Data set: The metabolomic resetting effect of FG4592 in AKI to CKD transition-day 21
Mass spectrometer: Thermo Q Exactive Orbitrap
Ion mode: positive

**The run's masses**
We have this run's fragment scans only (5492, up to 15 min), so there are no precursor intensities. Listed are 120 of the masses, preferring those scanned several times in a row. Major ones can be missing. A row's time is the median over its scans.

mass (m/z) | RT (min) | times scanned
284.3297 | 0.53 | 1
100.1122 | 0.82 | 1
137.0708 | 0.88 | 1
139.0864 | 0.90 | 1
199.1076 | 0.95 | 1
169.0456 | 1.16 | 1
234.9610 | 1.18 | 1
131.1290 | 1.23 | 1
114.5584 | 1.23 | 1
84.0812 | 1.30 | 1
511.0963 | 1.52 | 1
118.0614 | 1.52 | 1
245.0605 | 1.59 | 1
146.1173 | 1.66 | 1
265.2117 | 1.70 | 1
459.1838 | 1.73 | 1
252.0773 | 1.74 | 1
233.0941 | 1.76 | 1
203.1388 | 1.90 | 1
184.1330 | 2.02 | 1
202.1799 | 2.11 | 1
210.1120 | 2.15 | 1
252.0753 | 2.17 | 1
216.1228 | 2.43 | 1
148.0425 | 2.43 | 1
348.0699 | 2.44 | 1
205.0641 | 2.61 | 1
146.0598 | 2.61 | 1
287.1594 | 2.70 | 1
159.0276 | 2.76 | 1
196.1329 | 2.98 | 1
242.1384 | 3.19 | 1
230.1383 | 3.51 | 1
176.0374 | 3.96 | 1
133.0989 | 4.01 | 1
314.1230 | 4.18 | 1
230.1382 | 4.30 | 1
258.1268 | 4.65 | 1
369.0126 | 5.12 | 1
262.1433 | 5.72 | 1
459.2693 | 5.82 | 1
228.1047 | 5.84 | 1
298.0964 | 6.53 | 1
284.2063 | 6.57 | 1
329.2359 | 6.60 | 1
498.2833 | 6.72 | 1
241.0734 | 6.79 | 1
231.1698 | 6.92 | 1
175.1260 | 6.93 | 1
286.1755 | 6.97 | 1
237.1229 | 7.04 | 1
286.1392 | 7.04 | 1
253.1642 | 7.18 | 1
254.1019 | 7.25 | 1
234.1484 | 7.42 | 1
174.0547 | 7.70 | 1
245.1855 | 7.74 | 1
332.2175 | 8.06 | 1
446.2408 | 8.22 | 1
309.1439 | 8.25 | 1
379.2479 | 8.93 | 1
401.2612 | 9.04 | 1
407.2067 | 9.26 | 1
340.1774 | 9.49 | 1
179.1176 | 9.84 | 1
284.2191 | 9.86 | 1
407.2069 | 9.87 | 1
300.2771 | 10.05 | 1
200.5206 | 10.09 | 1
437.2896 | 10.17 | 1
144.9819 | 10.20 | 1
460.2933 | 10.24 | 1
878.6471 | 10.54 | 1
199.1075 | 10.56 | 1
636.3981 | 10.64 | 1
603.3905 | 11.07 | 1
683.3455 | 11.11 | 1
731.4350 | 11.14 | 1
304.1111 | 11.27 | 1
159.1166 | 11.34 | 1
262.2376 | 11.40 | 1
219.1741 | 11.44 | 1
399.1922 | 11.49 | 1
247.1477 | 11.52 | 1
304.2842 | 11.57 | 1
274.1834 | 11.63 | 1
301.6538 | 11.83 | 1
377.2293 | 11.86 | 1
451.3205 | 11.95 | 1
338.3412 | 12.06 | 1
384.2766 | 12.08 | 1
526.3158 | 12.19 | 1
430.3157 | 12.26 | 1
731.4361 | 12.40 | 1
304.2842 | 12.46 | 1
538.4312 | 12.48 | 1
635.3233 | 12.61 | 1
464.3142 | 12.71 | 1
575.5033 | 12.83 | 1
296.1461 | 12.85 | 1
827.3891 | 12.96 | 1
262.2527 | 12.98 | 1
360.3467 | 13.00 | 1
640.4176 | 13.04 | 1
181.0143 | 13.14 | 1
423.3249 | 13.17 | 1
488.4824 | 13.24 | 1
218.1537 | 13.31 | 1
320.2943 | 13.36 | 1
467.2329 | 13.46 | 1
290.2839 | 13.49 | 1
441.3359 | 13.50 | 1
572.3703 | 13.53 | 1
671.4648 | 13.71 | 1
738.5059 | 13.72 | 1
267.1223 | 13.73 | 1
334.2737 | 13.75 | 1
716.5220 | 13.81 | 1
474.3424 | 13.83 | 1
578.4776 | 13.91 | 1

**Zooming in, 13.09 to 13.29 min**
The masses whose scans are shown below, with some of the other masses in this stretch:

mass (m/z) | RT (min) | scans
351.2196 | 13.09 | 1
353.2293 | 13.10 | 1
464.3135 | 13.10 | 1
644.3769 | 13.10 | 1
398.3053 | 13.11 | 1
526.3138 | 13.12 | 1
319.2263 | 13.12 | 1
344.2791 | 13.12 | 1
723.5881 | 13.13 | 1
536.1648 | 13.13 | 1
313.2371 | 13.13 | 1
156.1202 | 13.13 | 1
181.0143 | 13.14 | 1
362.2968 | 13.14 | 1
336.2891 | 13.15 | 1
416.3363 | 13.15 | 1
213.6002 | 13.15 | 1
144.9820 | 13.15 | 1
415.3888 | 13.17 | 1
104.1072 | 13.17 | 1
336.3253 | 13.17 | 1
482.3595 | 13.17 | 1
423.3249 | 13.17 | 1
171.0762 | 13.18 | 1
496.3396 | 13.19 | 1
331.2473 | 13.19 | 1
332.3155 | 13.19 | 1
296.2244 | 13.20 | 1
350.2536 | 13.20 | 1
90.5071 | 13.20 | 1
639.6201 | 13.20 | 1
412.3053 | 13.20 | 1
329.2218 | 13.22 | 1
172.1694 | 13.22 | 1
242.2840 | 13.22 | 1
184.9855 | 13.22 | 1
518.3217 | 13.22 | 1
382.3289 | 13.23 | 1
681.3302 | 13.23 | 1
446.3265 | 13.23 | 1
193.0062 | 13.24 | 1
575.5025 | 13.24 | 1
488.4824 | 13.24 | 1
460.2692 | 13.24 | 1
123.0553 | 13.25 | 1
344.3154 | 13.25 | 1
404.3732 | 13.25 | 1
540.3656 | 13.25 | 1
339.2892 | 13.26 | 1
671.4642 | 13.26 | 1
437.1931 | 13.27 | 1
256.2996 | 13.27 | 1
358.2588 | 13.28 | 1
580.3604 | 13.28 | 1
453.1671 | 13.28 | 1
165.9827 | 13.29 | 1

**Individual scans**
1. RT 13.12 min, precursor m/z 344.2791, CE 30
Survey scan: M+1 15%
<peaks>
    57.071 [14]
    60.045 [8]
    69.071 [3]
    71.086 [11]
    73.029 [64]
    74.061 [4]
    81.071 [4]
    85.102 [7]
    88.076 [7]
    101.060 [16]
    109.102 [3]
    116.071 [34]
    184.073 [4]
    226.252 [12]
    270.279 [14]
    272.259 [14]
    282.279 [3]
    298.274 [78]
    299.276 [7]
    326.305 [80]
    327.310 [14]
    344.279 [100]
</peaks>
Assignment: Tentative composition C19H38NO4+. Class: Carboxylic acids and derivatives.
Assigned peaks: 57.071 C4H9+ | 60.045 C2H6NO+ | 71.086 C5H11+ | 73.029 C3H5O2+ | 74.061 C3H8NO+ | 81.071 C6H9+ | 85.102 C6H13+ | 88.076 C4H10NO+ | 101.060 C5H9O2+ | 116.071 C5H10NO2+ | 272.259 C16H34NO2+ (C3H4O2 lost) | 282.279 C18H36NO+ (CH2O3 lost) | 298.274 C18H36NO2+ (CH2O2 lost) | 344.279 C19H38NO4+ precursor

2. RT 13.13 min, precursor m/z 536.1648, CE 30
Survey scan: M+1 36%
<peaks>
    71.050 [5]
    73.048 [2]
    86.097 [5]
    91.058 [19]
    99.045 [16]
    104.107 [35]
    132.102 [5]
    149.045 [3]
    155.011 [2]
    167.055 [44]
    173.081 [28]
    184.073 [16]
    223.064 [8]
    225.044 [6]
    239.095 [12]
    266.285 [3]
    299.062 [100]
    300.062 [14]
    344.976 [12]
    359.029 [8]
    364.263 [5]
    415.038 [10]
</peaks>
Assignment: Likely siloxane background ion.

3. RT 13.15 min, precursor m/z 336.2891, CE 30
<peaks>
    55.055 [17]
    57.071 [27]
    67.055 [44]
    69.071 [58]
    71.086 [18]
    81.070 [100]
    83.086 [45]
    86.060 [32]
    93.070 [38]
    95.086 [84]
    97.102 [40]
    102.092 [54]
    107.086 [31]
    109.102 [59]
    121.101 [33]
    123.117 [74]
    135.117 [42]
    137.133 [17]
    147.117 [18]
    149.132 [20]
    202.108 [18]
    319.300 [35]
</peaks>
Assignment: Composition C21H38NO2+; not identified further.
Assigned peaks: 55.055 C4H7+ | 57.071 C4H9+ | 67.055 C5H7+ | 69.071 C5H9+ | 71.086 C5H11+ | 81.070 C6H9+ | 83.086 C6H11+ | 86.060 C4H8NO+ | 93.070 C7H9+ | 95.086 C7H11+ | 97.102 C7H13+ | 102.092 C5H12NO+ | 107.086 C8H11+ | 109.102 C8H13+ | 121.101 C9H13+ | 123.117 C9H15+ | 135.117 C10H15+ | 137.133 C10H17+ | 147.117 C11H15+ | 149.132 C11H17+

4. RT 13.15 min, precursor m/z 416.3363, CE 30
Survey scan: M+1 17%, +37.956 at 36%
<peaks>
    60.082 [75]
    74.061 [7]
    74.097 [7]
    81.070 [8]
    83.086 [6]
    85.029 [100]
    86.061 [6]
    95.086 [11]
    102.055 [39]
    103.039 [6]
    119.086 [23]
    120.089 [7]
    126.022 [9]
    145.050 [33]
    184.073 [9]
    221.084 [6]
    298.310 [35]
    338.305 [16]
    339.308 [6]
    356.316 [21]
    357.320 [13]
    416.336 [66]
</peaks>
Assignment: Fragments are those of a acylcarnitine. Mass fits CAR 16:0;O, C23H45NO5, as [M+H]+. Only the carbons, unsaturation and extra oxygens of the chain are known.
Assigned peaks: 60.082 C3H10N+ | 74.061 C3H8NO+ | 74.097 C4H12N+ | 81.070 C6H9+ | 83.086 C6H11+ | 85.029 C4H5O2+ | 86.061 C4H8NO+ | 95.086 C7H11+ | 102.055 C4H8NO2+ | 103.039 C4H7O3+ | 119.086 C9H11+ | 145.050 C6H9O4+ | 338.305 C21H40NO2+ (C2H6O3 lost) | 356.316 C21H42NO3+ (C2H4O2 lost) | 416.336 C23H46NO5+ precursor

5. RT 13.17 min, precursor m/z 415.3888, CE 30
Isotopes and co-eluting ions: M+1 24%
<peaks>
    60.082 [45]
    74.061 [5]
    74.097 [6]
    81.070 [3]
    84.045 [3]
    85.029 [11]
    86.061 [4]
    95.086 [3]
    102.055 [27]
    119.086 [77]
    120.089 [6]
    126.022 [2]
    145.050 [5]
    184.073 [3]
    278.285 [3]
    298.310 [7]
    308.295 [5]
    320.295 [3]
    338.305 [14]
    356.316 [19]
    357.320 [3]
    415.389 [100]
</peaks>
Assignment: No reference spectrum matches. Formula: undetermined. Losses from the precursor: C3H9N to 356.316. Fragments with one fitting formula: 119.086 C9H11+, 102.055 C4H8NO2+, 86.061 C4H8NO+, 85.029 C4H5O2+, 74.097 C4H12N+, 74.061 C3H8NO+.

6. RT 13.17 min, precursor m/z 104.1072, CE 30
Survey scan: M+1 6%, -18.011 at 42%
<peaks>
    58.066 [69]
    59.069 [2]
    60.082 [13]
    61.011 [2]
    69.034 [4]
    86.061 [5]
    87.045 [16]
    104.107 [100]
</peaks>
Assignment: [M]+ of C5H14NO, probably Choline, C[N+](C)(C)CCO. Class: Organonitrogen compounds. A better scan would help confirm this.
Candidates for C5H14NO [M]+, with the chance of each: 88% Choline, C[N+](C)(C)CCO | 12% not listed
Assigned peaks: 58.066 C3H8N+ dimethyliminium | 60.082 C3H10N+ protonated trimethylamine | 104.107 C5H14NO+ precursor

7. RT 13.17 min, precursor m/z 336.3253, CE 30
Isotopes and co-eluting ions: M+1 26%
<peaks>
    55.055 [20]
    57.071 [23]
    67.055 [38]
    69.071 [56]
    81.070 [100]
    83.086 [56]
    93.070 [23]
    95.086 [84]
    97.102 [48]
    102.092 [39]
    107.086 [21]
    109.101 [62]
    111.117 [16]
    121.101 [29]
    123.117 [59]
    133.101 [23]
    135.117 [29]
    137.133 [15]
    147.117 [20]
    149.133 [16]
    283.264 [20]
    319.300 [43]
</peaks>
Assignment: A weak lead: FA 22:2 amide, C22H41NO, [M+H]+.
Assigned peaks: 55.055 C4H7+ | 57.071 C4H9+ | 67.055 C5H7+ | 69.071 C5H9+ | 81.070 C6H9+ | 83.086 C6H11+ | 93.070 C7H9+ | 95.086 C7H11+ | 97.102 C7H13+ | 102.092 C5H12NO+ | 107.086 C8H11+ | 109.101 C8H13+ | 111.117 C8H15+ | 121.101 C9H13+ | 123.117 C9H15+ | 133.101 C10H13+ | 135.117 C10H15+ | 137.133 C10H17+ | 147.117 C11H15+ | 149.133 C11H17+ | 319.300 C22H39O+ (NH3 lost)

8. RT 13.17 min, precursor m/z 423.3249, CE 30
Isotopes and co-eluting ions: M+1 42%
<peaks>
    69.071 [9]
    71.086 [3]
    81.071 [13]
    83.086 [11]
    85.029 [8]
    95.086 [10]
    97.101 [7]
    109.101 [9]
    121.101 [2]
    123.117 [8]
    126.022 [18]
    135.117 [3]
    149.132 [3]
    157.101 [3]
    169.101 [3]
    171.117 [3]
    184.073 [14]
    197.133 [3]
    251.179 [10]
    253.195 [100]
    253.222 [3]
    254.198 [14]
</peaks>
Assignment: Composition C29H43O2+; not identified further.
Assigned peaks: 69.071 C5H9+ | 81.071 C6H9+ | 83.086 C6H11+ | 85.029 C4H5O2+ | 95.086 C7H11+ | 97.101 C7H13+ | 109.101 C8H13+ | 123.117 C9H15+ | 251.179 C19H23+ | 253.195 C19H25+

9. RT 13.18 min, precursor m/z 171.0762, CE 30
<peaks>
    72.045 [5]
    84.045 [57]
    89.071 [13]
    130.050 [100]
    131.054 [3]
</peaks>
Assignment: Composition C7H11N2O3+; not identified further. Class: Carboxylic acids and derivatives.
Assigned peaks: 72.045 C3H6NO+ (C4H5NO2 lost) | 84.045 C4H6NO+ (C3H5NO2 lost) | 89.071 C3H9N2O+ (C4H2O2 lost) | 130.050 C5H8NO3+ (C2H3N lost)

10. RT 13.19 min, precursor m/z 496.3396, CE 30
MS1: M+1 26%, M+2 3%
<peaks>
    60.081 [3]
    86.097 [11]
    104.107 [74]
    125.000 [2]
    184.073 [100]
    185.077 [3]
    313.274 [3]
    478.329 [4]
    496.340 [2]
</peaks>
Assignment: LPC 16:0, C24H50NO7P, [M+H]+; lysophosphatidylcholine by its class-specific fragments.
Assigned peaks: 86.097 C5H12N+ | 104.107 C5H14NO+ | 184.073 C5H15NO4P+ | 496.340 C24H51NO7P+ precursor

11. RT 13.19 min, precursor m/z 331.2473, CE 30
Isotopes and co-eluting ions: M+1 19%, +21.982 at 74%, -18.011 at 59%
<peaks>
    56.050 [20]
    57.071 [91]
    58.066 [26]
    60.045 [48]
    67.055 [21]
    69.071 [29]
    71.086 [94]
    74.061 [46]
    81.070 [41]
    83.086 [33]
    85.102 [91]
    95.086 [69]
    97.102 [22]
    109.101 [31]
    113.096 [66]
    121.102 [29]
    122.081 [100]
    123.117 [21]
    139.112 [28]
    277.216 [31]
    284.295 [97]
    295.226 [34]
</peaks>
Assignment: Likely formula C18H34O5 ([M+H]+, ion C18H35O5+).
Assigned peaks: 57.071 C4H9+ | 67.055 C5H7+ | 69.071 C5H9+ | 71.086 C5H11+ | 81.070 C6H9+ | 83.086 C6H11+ | 85.102 C6H13+ | 95.086 C7H11+ | 97.102 C7H13+ | 109.101 C8H13+ | 113.096 C7H13O+ | 121.102 C9H13+ | 123.117 C9H15+ | 139.112 C9H15O+ | 277.216 C18H29O2+ (3 H2O lost) | 295.226 C18H31O3+ (2 H2O lost)

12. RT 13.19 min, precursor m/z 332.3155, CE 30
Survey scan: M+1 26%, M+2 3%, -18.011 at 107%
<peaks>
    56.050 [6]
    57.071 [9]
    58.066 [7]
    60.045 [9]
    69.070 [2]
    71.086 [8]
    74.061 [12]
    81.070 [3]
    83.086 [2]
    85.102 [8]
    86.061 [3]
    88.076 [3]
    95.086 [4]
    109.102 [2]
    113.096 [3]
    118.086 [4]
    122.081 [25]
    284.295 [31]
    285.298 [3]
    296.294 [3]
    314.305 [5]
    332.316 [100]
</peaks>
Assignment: Composition C19H42NO3+; not identified further. Class: Organonitrogen compounds.
Candidates for C19H42NO3 [M]+, with the chance of each: 14% CCCCCCCCCCCCCCC[N+](O)(CCO)CCO (in silico) | 86% not listed
Assigned peaks: 56.050 C3H6N+ | 57.071 C4H9+ | 58.066 C3H8N+ | 60.045 C2H6NO+ | 69.070 C5H9+ | 71.086 C5H11+ | 74.061 C3H8NO+ | 81.070 C6H9+ | 83.086 C6H11+ | 85.102 C6H13+ | 86.061 C4H8NO+ | 88.076 C4H10NO+ | 95.086 C7H11+ | 109.102 C8H13+ | 113.096 C7H13O+ | 118.086 C5H12NO2+ | 122.081 C4H12NO3+ | 284.295 C18H38NO+ (CH4O2 lost) | 314.305 C19H40NO2+ (H2O lost) | 332.316 C19H42NO3+ precursor

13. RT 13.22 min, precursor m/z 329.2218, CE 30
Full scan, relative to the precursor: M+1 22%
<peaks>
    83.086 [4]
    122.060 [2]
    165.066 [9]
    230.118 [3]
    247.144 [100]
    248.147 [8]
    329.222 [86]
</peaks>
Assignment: C20H29N2O2+ fits the precursor's mass; [M+H]+ of C20H28N2O2. Structure not assigned.
Assigned peaks: 83.086 C6H11+ | 165.066 C8H9N2O2+ | 247.144 C14H19N2O2+ (C6H10 lost) | 329.222 C20H29N2O2+ precursor

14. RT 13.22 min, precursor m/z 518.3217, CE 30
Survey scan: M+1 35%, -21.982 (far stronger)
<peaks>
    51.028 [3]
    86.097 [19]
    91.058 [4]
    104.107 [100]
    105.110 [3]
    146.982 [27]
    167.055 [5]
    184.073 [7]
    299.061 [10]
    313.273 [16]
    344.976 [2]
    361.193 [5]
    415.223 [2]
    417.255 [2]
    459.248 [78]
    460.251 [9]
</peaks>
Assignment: C24H50NO7P, seen as [M+Na]+: LPC 16:0.
Assigned peaks: 86.097 C5H12N+ | 104.107 C5H14NO+ | 146.982 C2H5NaO4P+ | 415.223 C19H37NaO6P+ | 459.248 C21H41NaO7P+ (C3H9N lost)

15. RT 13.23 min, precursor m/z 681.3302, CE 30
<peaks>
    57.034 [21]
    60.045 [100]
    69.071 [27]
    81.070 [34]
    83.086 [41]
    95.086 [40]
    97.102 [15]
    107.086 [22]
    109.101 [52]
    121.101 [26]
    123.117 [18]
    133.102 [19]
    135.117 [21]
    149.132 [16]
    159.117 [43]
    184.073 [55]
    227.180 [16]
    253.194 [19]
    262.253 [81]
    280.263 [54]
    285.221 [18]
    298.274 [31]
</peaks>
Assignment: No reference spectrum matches. Formula: undetermined. Fragments with one fitting formula: 159.117 C12H15+, 135.117 C10H15+, 133.102 C10H13+, 123.117 C9H15+, 121.101 C9H13+, 109.101 C8H13+, 107.086 C8H11+, 97.102 C7H13+, 95.086 C7H11+, 83.086 C6H11+, 81.070 C6H9+, 69.071 C5H9+. The spectrum may be mixed.

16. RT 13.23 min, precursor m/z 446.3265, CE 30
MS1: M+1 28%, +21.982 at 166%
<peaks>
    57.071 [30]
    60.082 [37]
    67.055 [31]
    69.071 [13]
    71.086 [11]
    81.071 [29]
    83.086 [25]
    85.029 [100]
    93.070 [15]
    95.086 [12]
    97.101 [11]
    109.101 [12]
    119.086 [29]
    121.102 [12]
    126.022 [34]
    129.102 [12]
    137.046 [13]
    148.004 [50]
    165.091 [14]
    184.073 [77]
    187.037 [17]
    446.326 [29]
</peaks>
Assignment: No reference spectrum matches. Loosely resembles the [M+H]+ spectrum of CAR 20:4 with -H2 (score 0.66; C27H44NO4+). Tentative formulas, best first: C27H44NO4+, score 0.86. Under C27H44NO4+: fragment formulas: 165.091 C10H13O2+, 121.102 C9H13+, 119.086 C9H11+, 109.101 C8H13+, 97.101 C7H13+, 95.086 C7H11+, 93.070 C7H9+, 85.029 C4H5O2+, 83.086 C6H11+, 81.071 C6H9+, 71.086 C5H11+, 69.071 C5H9+, 67.055 C5H7+, 60.082 C3H10N+, 57.071 C4H9+.

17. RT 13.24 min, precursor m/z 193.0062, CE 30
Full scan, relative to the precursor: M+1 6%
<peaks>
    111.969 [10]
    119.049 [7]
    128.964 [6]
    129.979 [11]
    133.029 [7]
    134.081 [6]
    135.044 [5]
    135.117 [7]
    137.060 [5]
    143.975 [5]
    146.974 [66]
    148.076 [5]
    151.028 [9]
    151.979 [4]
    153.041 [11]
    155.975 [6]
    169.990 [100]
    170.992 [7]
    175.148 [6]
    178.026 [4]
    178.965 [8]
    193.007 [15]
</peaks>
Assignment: Likely metal adduct ion.

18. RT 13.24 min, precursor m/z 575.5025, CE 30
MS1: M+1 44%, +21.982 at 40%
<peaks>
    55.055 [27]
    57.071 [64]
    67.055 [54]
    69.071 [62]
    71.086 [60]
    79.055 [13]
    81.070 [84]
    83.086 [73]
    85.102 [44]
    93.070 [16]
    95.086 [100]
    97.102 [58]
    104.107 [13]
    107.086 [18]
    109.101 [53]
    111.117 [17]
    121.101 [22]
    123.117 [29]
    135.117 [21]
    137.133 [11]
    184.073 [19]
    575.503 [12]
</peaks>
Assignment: Likely formula C37H68O5 ([M+H-H2O]+, ion C37H67O4+).
Assigned peaks: 55.055 C4H7+ | 57.071 C4H9+ | 67.055 C5H7+ | 69.071 C5H9+ | 71.086 C5H11+ | 79.055 C6H7+ | 81.070 C6H9+ | 83.086 C6H11+ | 85.102 C6H13+ | 93.070 C7H9+ | 95.086 C7H11+ | 97.102 C7H13+ | 107.086 C8H11+ | 109.101 C8H13+ | 111.117 C8H15+ | 121.101 C9H13+ | 123.117 C9H15+ | 135.117 C10H15+ | 137.133 C10H17+ | 575.503 C37H67O4+ precursor

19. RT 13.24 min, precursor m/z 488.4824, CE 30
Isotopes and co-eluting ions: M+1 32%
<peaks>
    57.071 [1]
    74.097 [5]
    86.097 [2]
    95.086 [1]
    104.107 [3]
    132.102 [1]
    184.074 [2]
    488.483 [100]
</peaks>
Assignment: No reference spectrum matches. Tentative formulas, best first: C33H62NO+, score 0.87. Under C33H62NO+: fragment formulas: 104.107 C5H14NO+, 95.086 C7H11+, 86.097 C5H12N+, 74.097 C4H12N+, 57.071 C4H9+.

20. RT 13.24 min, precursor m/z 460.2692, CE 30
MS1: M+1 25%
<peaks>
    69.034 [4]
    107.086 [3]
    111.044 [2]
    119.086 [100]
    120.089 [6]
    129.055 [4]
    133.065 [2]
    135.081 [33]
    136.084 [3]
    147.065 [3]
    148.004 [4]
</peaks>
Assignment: Precursor ion composition C26H38NO6+; no structure assigned.
Assigned peaks: 69.034 C4H5O+ | 119.086 C9H11+ | 129.055 C6H9O3+ | 135.081 C9H11O+

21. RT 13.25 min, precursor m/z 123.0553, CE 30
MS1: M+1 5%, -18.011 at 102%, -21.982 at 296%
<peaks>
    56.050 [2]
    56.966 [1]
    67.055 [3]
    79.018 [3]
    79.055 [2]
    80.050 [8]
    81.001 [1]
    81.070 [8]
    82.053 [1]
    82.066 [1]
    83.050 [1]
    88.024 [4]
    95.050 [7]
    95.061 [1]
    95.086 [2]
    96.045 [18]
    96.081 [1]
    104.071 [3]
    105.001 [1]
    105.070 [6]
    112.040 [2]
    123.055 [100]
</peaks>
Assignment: [M+H]+ of C6H6N2O; best candidate, uncertain: Nicotinamide, NC(=O)c1cccnc1.

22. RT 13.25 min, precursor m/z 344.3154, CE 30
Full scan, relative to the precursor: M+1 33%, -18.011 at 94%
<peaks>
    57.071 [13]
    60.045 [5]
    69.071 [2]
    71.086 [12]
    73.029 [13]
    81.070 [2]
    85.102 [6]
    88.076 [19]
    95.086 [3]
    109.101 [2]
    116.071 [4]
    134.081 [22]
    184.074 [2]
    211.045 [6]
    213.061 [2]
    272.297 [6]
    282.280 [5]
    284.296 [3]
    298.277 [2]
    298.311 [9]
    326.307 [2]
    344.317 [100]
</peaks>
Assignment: Composition C20H42NO3+; not identified further.
Assigned peaks: 57.071 C4H9+ | 60.045 C2H6NO+ | 69.071 C5H9+ | 71.086 C5H11+ | 73.029 C3H5O2+ | 81.070 C6H9+ | 85.102 C6H13+ | 88.076 C4H10NO+ | 95.086 C7H11+ | 109.101 C8H13+ | 116.071 C5H10NO2+ | 134.081 C5H12NO3+ | 282.280 C18H36NO+ (C2H6O2 lost) | 284.296 C18H38NO+ (C2H4O2 lost) | 298.311 C19H40NO+ (CH2O2 lost) | 326.307 C20H40NO2+ (H2O lost) | 344.317 C20H42NO3+ precursor

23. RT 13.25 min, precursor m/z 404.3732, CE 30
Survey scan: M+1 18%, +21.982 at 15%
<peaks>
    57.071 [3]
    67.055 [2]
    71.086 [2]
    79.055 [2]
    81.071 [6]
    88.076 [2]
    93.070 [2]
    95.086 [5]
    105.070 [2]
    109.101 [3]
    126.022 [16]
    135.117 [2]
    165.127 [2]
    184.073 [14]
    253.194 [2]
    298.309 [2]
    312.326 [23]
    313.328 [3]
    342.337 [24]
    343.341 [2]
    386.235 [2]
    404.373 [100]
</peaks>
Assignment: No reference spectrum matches. Formula: undetermined. Fragments with one fitting formula: 165.127 C11H17O+, 135.117 C10H15+, 109.101 C8H13+, 105.070 C8H9+, 95.086 C7H11+, 93.070 C7H9+, 88.076 C4H10NO+, 81.071 C6H9+, 79.055 C6H7+, 71.086 C5H11+, 67.055 C5H7+, 57.071 C4H9+.

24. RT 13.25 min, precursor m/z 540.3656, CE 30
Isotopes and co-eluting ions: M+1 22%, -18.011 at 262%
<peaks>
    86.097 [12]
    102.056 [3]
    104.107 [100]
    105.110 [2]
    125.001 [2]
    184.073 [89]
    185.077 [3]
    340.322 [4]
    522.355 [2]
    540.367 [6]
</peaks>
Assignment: Likely formula C26H54NO8P ([M+H]+, ion C26H55NO8P+). Class: Glycerophospholipids.
Assigned peaks: 86.097 C5H12N+ | 104.107 C5H14NO+ | 184.073 C5H15NO4P+ | 340.322 C21H42NO2+ | 540.367 C26H55NO8P+ precursor

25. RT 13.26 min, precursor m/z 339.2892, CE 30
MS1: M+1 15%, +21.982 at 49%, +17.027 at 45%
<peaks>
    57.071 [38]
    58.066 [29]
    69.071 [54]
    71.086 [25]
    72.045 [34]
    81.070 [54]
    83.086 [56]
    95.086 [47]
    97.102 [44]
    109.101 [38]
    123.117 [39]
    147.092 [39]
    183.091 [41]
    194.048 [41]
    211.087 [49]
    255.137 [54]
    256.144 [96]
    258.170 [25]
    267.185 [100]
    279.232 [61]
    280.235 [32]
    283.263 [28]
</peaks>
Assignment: Composition C21H39O3+; not identified further.
Assigned peaks: 57.071 C4H9+ | 69.071 C5H9+ | 71.086 C5H11+ | 81.070 C6H9+ | 83.086 C6H11+ | 95.086 C7H11+ | 97.102 C7H13+ | 109.101 C8H13+ | 123.117 C9H15+ | 279.232 C18H31O2+ (C3H8O lost) | 283.263 C18H35O2+ (C3H4O lost)

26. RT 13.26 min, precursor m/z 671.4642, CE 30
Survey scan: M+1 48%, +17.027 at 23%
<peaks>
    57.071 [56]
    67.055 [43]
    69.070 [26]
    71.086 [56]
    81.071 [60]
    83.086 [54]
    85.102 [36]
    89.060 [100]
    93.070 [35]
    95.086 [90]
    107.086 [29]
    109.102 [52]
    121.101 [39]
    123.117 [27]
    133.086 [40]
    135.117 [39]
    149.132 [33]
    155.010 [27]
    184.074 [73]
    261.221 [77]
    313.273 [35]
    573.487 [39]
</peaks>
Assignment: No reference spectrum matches. Tentative formulas, best first: C37H68O8P+, score 0.85. The first would be C37H67O8P as [M+H]+. Under C37H68O8P+: fragments: 261.221 C18H29O+, 155.010 C3H8O5P+, 149.132 C11H17+, 135.117 C10H15+, 123.117 C9H15+, 121.101 C9H13+, 109.102 C8H13+, 107.086 C8H11+, 95.086 C7H11+, 93.070 C7H9+, 85.102 C6H13+, 83.086 C6H11+, 81.071 C6H9+, 71.086 C5H11+, 69.070 C5H9+, 67.055 C5H7+, 57.071 C4H9+.

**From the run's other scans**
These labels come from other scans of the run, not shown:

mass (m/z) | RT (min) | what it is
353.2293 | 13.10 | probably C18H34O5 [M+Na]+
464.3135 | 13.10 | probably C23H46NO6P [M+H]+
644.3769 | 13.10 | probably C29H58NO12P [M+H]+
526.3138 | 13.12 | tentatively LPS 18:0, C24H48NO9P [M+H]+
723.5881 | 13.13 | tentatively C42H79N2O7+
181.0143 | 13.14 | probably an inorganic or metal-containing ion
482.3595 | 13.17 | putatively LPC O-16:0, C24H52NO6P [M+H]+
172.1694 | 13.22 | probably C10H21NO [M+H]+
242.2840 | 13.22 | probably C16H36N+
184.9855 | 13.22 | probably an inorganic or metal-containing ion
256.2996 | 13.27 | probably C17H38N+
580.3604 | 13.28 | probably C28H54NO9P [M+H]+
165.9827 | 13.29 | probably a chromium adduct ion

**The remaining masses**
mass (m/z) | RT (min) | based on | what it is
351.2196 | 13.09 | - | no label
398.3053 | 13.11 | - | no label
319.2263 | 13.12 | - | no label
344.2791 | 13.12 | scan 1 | tentatively C19H38NO4+
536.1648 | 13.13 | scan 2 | probably a siloxane background ion
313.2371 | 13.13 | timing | probably [M+H-H2O]+ of the molecule that gives 331.2473 (C18H34O5)
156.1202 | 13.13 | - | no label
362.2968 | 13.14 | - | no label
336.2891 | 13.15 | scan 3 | C21H38NO2+
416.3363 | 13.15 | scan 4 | CAR 16:0;O, C23H45NO5 [M+H]+
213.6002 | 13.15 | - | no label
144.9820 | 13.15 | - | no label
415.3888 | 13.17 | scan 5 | no label
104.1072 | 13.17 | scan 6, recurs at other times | likely Choline, C5H14NO [M]+ (perhaps background, or a peak's tail)
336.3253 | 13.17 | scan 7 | tentatively FA 22:2 amide, C22H41NO [M+H]+, usually a lab contaminant
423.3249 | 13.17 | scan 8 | C29H43O2+
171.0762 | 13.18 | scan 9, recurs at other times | C7H11N2O3+ (perhaps background, or a peak's tail)
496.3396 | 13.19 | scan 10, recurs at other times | LPC 16:0, C24H50NO7P [M+H]+ (perhaps background, or a peak's tail)
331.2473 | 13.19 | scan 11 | probably C18H34O5 [M+H]+
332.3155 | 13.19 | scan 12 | C19H42NO3+
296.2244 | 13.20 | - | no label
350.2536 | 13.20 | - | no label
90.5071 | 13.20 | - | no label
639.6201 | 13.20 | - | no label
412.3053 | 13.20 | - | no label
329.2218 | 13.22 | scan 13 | probably C20H28N2O2 [M+H]+
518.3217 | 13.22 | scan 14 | putatively LPC 16:0, C24H50NO7P [M+Na]+
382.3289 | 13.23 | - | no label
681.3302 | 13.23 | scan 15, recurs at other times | no label (perhaps background, or a peak's tail)
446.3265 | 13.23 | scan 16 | no label
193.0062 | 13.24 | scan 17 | probably a metal adduct ion
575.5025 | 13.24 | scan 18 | probably C37H68O5 [M+H-H2O]+
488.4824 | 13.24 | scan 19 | no label
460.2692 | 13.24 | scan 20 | C26H38NO6+
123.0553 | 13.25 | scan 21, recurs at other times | tentatively Nicotinamide, C6H6N2O [M+H]+ (perhaps background, or a peak's tail)
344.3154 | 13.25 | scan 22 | C20H42NO3+
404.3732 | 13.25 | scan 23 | no label
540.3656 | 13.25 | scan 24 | probably C26H54NO8P [M+H]+
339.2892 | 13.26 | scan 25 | C21H39O3+
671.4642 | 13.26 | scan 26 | no label
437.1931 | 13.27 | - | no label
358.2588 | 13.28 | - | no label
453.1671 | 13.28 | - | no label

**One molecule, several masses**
- At 13.19 min, 2 masses probably come from one molecule, C18H34O5: 331.2473 [M+H]+ and 313.2371 [M+H-H2O]+.